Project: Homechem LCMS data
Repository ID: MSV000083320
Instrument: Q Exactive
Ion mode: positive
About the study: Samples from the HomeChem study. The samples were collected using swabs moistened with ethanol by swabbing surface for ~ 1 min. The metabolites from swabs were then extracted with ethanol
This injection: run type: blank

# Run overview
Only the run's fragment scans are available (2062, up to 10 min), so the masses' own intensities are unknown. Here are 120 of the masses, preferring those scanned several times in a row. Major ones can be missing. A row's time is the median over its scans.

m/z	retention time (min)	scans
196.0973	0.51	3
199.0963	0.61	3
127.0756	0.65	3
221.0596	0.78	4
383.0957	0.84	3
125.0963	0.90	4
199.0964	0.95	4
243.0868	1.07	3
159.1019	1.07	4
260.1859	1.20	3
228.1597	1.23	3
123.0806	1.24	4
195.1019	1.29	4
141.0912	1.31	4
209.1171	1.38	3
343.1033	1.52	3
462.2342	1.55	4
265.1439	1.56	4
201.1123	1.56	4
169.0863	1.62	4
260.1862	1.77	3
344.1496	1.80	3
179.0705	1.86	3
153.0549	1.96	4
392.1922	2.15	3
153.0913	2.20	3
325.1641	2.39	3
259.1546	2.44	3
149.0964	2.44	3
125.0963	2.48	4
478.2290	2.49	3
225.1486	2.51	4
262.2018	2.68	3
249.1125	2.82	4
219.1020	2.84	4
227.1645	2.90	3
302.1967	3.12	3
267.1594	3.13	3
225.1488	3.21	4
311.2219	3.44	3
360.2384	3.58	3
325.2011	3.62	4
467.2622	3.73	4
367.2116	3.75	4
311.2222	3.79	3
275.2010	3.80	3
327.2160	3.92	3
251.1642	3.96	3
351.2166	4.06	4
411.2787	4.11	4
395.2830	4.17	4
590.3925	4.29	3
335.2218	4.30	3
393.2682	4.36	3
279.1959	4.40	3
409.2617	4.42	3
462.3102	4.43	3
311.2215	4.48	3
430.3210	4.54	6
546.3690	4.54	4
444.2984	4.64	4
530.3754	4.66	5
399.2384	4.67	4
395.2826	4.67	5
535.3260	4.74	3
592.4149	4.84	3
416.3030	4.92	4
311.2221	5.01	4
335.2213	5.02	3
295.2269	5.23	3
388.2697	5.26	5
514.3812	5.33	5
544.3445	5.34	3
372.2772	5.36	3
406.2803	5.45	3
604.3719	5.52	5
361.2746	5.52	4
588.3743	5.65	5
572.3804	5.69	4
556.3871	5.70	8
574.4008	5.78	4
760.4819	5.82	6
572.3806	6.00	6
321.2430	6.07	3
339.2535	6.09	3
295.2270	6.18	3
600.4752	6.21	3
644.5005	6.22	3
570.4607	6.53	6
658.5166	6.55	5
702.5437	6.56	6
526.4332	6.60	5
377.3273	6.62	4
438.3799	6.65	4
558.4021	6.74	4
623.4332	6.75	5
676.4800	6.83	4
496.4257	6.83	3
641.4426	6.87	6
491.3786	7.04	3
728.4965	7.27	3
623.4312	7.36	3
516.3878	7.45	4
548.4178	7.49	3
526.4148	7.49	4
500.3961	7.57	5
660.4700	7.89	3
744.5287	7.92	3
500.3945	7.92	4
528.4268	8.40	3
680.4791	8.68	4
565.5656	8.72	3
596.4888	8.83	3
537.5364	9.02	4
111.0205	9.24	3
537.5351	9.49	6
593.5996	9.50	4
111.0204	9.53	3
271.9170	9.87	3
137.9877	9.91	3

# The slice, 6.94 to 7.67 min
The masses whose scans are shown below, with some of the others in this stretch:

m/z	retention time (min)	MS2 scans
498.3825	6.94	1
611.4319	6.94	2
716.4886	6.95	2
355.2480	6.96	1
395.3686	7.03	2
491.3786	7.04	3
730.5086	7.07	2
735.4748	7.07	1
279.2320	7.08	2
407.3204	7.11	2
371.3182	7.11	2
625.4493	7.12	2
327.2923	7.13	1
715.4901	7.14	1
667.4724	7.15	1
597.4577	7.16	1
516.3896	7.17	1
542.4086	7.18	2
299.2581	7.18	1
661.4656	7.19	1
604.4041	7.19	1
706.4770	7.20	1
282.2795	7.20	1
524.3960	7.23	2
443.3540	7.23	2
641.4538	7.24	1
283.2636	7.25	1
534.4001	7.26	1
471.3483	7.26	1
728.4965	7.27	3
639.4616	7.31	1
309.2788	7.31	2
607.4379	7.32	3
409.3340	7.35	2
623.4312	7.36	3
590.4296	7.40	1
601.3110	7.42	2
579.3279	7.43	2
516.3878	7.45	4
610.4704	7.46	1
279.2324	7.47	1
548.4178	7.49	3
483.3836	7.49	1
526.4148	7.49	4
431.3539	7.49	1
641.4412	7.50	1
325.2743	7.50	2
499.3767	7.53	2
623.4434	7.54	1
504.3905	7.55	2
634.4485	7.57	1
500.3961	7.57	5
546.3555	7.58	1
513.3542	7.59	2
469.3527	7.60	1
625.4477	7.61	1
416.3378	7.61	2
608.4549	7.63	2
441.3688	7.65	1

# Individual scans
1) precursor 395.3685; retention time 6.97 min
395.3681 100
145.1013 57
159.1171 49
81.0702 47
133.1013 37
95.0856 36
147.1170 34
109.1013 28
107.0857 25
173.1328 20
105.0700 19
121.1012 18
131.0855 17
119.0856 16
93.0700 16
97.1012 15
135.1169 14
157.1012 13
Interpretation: Fragments: 159.1171 C12H15+, 109.1013 C8H13+, 95.0856 C7H11+, 81.0702 C6H9+. Ion formula probably C29H47+. (p = 0.88).
Candidates, with the chance of each: 0.19 Ikshusterol, CCC(CCC(C)C1CCC2C3C(O)C=C4CC(O)CCC4(C)C3CCC12C)C(C)C as [M+H-2H2O]+; 0.04 Stigmast-4-ene-3,6-diol, CCC(CCC(C)C1CCC2C3CC(O)C4=CC(O)CCC4(C)C3CCC12C)C(C)C as [M+H-2H2O]+; 0.04 CCC(CCC(C)C1CCC2C3C=CC4=CC=CCC4(C)C3CCC12C)C(C)C as [M+H]+; 0.73 none of these

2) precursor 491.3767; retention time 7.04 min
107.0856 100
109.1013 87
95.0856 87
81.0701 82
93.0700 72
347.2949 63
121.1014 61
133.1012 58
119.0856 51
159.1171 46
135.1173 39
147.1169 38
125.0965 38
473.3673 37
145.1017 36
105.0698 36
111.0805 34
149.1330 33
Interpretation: Assigned ions: 109.1013 C8H13+, 107.0856 C8H11+, 95.0856 C7H11+. Precursor ion composition C30H51O5+; no structure assigned.

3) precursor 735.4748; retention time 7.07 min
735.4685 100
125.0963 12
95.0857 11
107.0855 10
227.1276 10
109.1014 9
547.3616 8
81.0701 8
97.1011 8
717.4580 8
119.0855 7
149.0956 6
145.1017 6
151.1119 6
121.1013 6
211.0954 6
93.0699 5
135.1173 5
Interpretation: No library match. No formula scored well. By mass alone: 109.1014 C8H13+, 107.0855 C8H11+, 97.1011 C7H13+, 95.0857 C7H11+, 81.0701 C6H9+.

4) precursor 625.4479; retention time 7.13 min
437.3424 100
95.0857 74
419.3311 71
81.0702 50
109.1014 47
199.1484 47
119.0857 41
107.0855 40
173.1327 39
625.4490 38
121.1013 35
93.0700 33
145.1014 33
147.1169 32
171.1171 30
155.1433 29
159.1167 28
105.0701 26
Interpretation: Assigned ions: 437.3424 C30H45O2+, 419.3311 C30H43O+, 95.0857 C7H11+, 81.0702 C6H9+. The ion is C39H61O6+. (p = 0.93)

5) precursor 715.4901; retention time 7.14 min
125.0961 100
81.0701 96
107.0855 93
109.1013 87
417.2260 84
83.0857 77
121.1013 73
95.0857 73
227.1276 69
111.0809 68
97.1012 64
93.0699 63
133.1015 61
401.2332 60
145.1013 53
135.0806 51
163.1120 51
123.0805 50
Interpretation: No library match. Formula candidates: C41H67N2O8+, score 0.17. By mass alone: 109.1013 C8H13+, 107.0855 C8H11+, 95.0857 C7H11+, 83.0857 C6H11+, 81.0701 C6H9+.

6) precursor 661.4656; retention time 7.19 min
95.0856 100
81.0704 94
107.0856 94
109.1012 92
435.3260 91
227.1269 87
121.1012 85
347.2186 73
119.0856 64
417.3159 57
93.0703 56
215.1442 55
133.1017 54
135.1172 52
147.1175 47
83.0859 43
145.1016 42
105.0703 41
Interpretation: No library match. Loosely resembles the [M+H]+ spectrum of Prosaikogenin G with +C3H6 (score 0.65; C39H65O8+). No formula scored well. By mass alone: 119.0856 C9H11+, 109.1012 C8H13+, 107.0856 C8H11+, 95.0856 C7H11+, 81.0704 C6H9+.

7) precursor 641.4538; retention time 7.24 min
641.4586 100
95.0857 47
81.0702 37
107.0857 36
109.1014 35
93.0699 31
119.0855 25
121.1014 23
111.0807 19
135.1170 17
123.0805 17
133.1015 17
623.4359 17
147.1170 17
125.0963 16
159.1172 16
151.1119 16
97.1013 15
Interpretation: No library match. Formula candidates: C36H66O7P+, score 0.37; C38H61N2O6+, score 0.12. By mass alone: 109.1014 C8H13+, 107.0857 C8H11+, 95.0857 C7H11+, 93.0699 C7H9+, 81.0702 C6H9+.

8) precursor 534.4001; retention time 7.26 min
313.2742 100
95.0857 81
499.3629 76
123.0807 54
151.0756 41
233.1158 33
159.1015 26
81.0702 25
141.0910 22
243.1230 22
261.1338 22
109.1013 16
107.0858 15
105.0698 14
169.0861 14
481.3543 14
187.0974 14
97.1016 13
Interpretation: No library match. Formula candidates: C28H56NO8+, score 0.68. Mass differences fit H2O + NH3 to 499.3629. By mass alone: 109.1013 C8H13+, 107.0858 C8H11+, 105.0698 C8H9+, 95.0857 C7H11+, 81.0702 C6H9+.

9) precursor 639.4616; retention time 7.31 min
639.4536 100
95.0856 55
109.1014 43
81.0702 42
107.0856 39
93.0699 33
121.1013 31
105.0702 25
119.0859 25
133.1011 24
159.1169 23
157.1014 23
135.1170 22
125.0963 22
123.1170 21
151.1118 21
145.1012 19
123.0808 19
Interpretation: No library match. Formula candidates: C40H63O6+, score 0.61. The first would be C40H62O6 as [M+H]+. By mass alone: 109.1014 C8H13+, 107.0856 C8H11+, 95.0856 C7H11+, 93.0699 C7H9+, 81.0702 C6H9+.

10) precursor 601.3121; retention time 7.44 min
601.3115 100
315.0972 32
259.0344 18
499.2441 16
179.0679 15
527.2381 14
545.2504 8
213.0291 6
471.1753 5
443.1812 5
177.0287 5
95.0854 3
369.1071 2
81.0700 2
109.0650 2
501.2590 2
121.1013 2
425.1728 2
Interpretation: C28H51NaO10P+; most likely C28H51O10P as [M+Na]+. No structure assigned. This scan alone may not settle the call. (p = 0.79)

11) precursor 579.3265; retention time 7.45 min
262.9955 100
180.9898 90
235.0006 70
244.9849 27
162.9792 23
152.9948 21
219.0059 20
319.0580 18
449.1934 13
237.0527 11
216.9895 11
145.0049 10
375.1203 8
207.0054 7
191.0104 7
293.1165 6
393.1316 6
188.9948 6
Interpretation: Comes out with scan 10, and the two masses fit one molecule, C28H51O10P, as [M+Na]+ there and [M+H]+ here. The ion is then C28H52O10P+.

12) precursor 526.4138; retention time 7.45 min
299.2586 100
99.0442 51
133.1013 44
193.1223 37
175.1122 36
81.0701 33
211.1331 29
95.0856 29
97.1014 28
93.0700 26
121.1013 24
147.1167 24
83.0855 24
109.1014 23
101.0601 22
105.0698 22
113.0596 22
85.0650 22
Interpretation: C30H56NO6+; most likely C30H52O6 as [M+NH4]+. No structure assigned. This scan alone may not settle the call. (p = 0.77)

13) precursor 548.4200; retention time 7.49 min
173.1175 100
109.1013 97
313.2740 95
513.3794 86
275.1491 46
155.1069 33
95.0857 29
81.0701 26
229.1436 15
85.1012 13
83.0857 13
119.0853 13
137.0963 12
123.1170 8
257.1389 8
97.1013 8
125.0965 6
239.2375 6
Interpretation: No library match. No formula scored well. By mass alone: 173.1175 C9H17O3+, 155.1069 C9H15O2+, 109.1013 C8H13+, 95.0857 C7H11+, 81.0701 C6H9+.

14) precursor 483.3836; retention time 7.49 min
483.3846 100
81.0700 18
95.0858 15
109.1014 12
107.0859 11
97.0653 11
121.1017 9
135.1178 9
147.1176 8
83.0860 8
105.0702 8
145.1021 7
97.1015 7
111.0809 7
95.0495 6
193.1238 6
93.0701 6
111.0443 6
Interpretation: Fragment formulas: 109.1014 C8H13+, 95.0858 C7H11+, 81.0700 C6H9+. The ion is C32H51O3+. (p = 0.96).
Candidates for C32H50O3 [M+H]+, with the chance of each: 0.04 dotriaconta-16,28-dien-2,4,31-triyne-1,6,30-triol, C#CC(O)C=CCCCCCCCCCCC=CCCCCCCCCCC(O)C#CC#CCO; 0.03 CC(=O)C1C(=O)C2(C)C(C)C3C(=O)C4C(C)CCC(C5CCCCC5)C4CC3(C)CC2(C)CC1C; 0.03 CCCC1CC(CCC)C2CC3(C)CC4(C)CC(C)=C(C(C)=O)C(=O)C4(C)C(C)C3C(=O)C2C1C; 0.90 none of these

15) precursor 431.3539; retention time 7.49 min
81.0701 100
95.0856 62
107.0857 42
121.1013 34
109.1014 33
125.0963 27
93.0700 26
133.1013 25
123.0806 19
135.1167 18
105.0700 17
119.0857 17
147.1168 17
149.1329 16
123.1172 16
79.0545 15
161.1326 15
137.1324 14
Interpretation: The ion is C28H47O3+. (p = 0.98)

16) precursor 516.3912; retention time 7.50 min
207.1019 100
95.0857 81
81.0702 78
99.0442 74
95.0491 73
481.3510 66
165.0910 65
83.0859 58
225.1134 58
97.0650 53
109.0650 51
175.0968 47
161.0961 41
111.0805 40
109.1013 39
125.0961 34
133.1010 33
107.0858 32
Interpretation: Assigned ions: 207.1019 C12H15O3+, 99.0442 C5H7O2+, 95.0857 C7H11+, 81.0702 C6H9+. C28H54NO7+; most likely C28H50O7 as [M+NH4]+. No structure assigned. (p = 0.74).
Candidates for C28H50O7 [M+NH4]+, with the chance of each: 0.15 CCCCCCCCCCCCCCCC(=O)OCC1OC2(O)C(C)(C)C2(O)C2(O)C(C)(C)C12O; 0.85 none of these

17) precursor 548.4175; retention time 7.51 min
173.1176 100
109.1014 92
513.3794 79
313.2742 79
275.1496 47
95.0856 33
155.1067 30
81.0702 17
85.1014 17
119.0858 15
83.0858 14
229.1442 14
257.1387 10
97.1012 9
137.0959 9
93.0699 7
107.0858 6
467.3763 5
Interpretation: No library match. Formula candidates: C29H58NO8+, score 0.63. If C29H58NO8+: fragment formulas: 173.1176 C9H17O3+, 109.1014 C8H13+. Mass differences fit H2O + NH3 to 513.3794.

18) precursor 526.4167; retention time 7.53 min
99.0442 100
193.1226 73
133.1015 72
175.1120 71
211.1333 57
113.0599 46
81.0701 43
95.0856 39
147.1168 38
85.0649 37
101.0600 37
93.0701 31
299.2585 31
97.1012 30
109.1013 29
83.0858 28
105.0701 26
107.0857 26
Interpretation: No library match. No formula scored well. By mass alone: 113.0599 C6H9O2+, 99.0442 C5H7O2+, 95.0856 C7H11+, 85.0649 C5H9O+, 81.0701 C6H9+.

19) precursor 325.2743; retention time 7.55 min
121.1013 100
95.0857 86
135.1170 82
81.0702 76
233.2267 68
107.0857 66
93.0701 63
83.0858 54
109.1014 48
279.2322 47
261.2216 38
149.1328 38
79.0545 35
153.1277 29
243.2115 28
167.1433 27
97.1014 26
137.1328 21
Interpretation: C20H37O3+; most likely C20H36O3 as [M+H]+. No structure assigned. (p = 0.99) Likely class: Fatty Acyls.

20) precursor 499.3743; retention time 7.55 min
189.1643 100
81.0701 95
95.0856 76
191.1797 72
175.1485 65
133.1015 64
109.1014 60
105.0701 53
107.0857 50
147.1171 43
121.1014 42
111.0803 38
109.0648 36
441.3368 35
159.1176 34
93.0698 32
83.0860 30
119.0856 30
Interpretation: Ion formula probably C30H52NaO4+. This scan alone may not settle the call. (p = 0.89)

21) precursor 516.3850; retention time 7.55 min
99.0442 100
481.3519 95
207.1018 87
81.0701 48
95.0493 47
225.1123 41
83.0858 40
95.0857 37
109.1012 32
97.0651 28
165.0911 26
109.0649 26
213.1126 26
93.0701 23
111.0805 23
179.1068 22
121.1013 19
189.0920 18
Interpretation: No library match. No formula scored well. By mass alone: 99.0442 C5H7O2+, 95.0857 C7H11+, 95.0493 C6H7O+, 83.0858 C6H11+, 81.0701 C6H9+.

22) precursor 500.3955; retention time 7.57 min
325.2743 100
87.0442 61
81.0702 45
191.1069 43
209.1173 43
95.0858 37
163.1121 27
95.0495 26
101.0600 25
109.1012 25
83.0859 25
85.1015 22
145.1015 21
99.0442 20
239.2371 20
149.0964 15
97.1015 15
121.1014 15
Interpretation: C28H54NO6+; most likely C28H50O6 as [M+NH4]+. No structure assigned. (p = 0.89)

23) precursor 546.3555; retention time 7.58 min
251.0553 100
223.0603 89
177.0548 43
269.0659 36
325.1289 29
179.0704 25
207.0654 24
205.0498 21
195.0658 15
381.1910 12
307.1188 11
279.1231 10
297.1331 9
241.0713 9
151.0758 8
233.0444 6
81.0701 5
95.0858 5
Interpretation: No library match. Formula candidates: C28H53NO7P+, score 0.41; C26H54NNaO7P+, score 0.14; C30H48N3O6+, score 0.11. By mass alone: 95.0858 C7H11+, 81.0701 C6H9+.

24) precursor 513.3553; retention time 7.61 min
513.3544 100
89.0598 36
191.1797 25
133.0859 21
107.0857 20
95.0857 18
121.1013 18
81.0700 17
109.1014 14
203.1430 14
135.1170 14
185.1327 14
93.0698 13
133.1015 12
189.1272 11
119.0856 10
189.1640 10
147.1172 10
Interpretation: C30H50NaO5+; most likely C30H50O5 as [M+Na]+. No structure assigned. (p = 0.74)

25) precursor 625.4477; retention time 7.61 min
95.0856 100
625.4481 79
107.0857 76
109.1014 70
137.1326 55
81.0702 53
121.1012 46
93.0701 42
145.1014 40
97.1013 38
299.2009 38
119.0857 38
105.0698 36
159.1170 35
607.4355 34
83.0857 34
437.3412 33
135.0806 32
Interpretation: Ion formula probably C39H61O6+. (p = 0.77)

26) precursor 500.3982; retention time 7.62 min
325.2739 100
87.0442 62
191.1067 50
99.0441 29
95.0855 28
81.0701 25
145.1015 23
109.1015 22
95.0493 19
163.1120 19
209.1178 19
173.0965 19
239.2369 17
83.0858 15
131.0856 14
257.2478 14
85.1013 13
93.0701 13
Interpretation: Peaks explained: 325.2739 C20H37O3+, 191.1067 C12H15O2+, 87.0442 C4H7O2+. C28H54NO6+; most likely C28H50O6 as [M+NH4]+. No structure assigned. (p = 0.89)

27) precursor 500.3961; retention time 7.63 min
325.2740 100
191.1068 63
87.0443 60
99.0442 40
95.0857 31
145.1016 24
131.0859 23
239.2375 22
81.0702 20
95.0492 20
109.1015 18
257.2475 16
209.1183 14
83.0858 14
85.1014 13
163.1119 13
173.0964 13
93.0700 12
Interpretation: C28H54NO6+; most likely C28H50O6 as [M+NH4]+. No structure assigned. (p = 0.89)

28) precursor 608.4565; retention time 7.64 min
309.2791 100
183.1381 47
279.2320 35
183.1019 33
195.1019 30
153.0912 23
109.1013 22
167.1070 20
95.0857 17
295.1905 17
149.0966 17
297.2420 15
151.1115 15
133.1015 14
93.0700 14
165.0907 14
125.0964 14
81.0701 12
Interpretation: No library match. Formula candidates: C32H66NO7S+, score 0.82. By mass alone: 109.1013 C8H13+, 95.0857 C7H11+, 93.0700 C7H9+, 81.0701 C6H9+.

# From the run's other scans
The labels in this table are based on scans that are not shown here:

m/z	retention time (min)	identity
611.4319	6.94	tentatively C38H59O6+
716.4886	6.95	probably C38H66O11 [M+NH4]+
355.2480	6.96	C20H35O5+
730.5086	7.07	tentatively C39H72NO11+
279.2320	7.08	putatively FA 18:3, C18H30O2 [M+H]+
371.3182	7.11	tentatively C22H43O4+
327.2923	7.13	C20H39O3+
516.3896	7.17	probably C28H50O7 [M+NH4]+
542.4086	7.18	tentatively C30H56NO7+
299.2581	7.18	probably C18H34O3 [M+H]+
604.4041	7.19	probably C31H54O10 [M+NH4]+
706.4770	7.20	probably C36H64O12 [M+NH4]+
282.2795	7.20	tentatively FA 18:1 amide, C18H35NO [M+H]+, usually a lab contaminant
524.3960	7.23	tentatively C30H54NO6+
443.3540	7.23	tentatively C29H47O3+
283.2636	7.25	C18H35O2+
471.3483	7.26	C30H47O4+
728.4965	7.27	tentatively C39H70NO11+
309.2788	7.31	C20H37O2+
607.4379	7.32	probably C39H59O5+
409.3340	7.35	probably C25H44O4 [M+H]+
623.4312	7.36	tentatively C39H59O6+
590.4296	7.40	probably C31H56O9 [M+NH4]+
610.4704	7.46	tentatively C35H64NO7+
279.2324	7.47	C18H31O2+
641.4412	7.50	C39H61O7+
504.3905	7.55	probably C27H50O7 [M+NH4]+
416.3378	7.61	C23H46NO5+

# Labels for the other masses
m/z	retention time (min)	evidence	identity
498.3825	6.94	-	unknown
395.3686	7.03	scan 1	tentatively C29H47+
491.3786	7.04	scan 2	C30H51O5+
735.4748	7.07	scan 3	unknown
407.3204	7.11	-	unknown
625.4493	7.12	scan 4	C39H61O6+
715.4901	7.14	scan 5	unknown
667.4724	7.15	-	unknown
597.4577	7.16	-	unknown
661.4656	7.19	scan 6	unknown
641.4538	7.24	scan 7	unknown
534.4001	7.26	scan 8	unknown
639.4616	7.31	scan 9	unknown
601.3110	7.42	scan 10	probably C28H51O10P [M+Na]+
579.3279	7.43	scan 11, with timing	probably [M+H]+ of the molecule that gives 601.3110 (C28H51O10P)
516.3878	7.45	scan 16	probably C28H50O7 [M+NH4]+
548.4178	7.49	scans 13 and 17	unknown
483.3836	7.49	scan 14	C32H51O3+
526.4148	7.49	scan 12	probably C30H52O6 [M+NH4]+
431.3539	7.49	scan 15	C28H47O3+
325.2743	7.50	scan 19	probably C20H36O3 [M+H]+
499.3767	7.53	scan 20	tentatively C30H52NaO4+
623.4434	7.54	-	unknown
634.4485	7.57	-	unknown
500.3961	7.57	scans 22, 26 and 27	probably C28H50O6 [M+NH4]+
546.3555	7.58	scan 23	unknown
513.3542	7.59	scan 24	probably C30H50O5 [M+Na]+
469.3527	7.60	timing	probably [M+H-H2O]+ of the molecule that gives 504.3905 (C27H50O7)
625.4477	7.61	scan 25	tentatively C39H61O6+
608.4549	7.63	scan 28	unknown
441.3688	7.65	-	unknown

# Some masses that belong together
- At 7.42 min, 2 masses probably come from one molecule, C28H51O10P: 601.3110 [M+Na]+ and 579.3279 [M+H]+.
- At 7.55 min, 2 masses probably come from one molecule, C27H50O7: 504.3905 [M+NH4]+ and 469.3527 [M+H-H2O]+.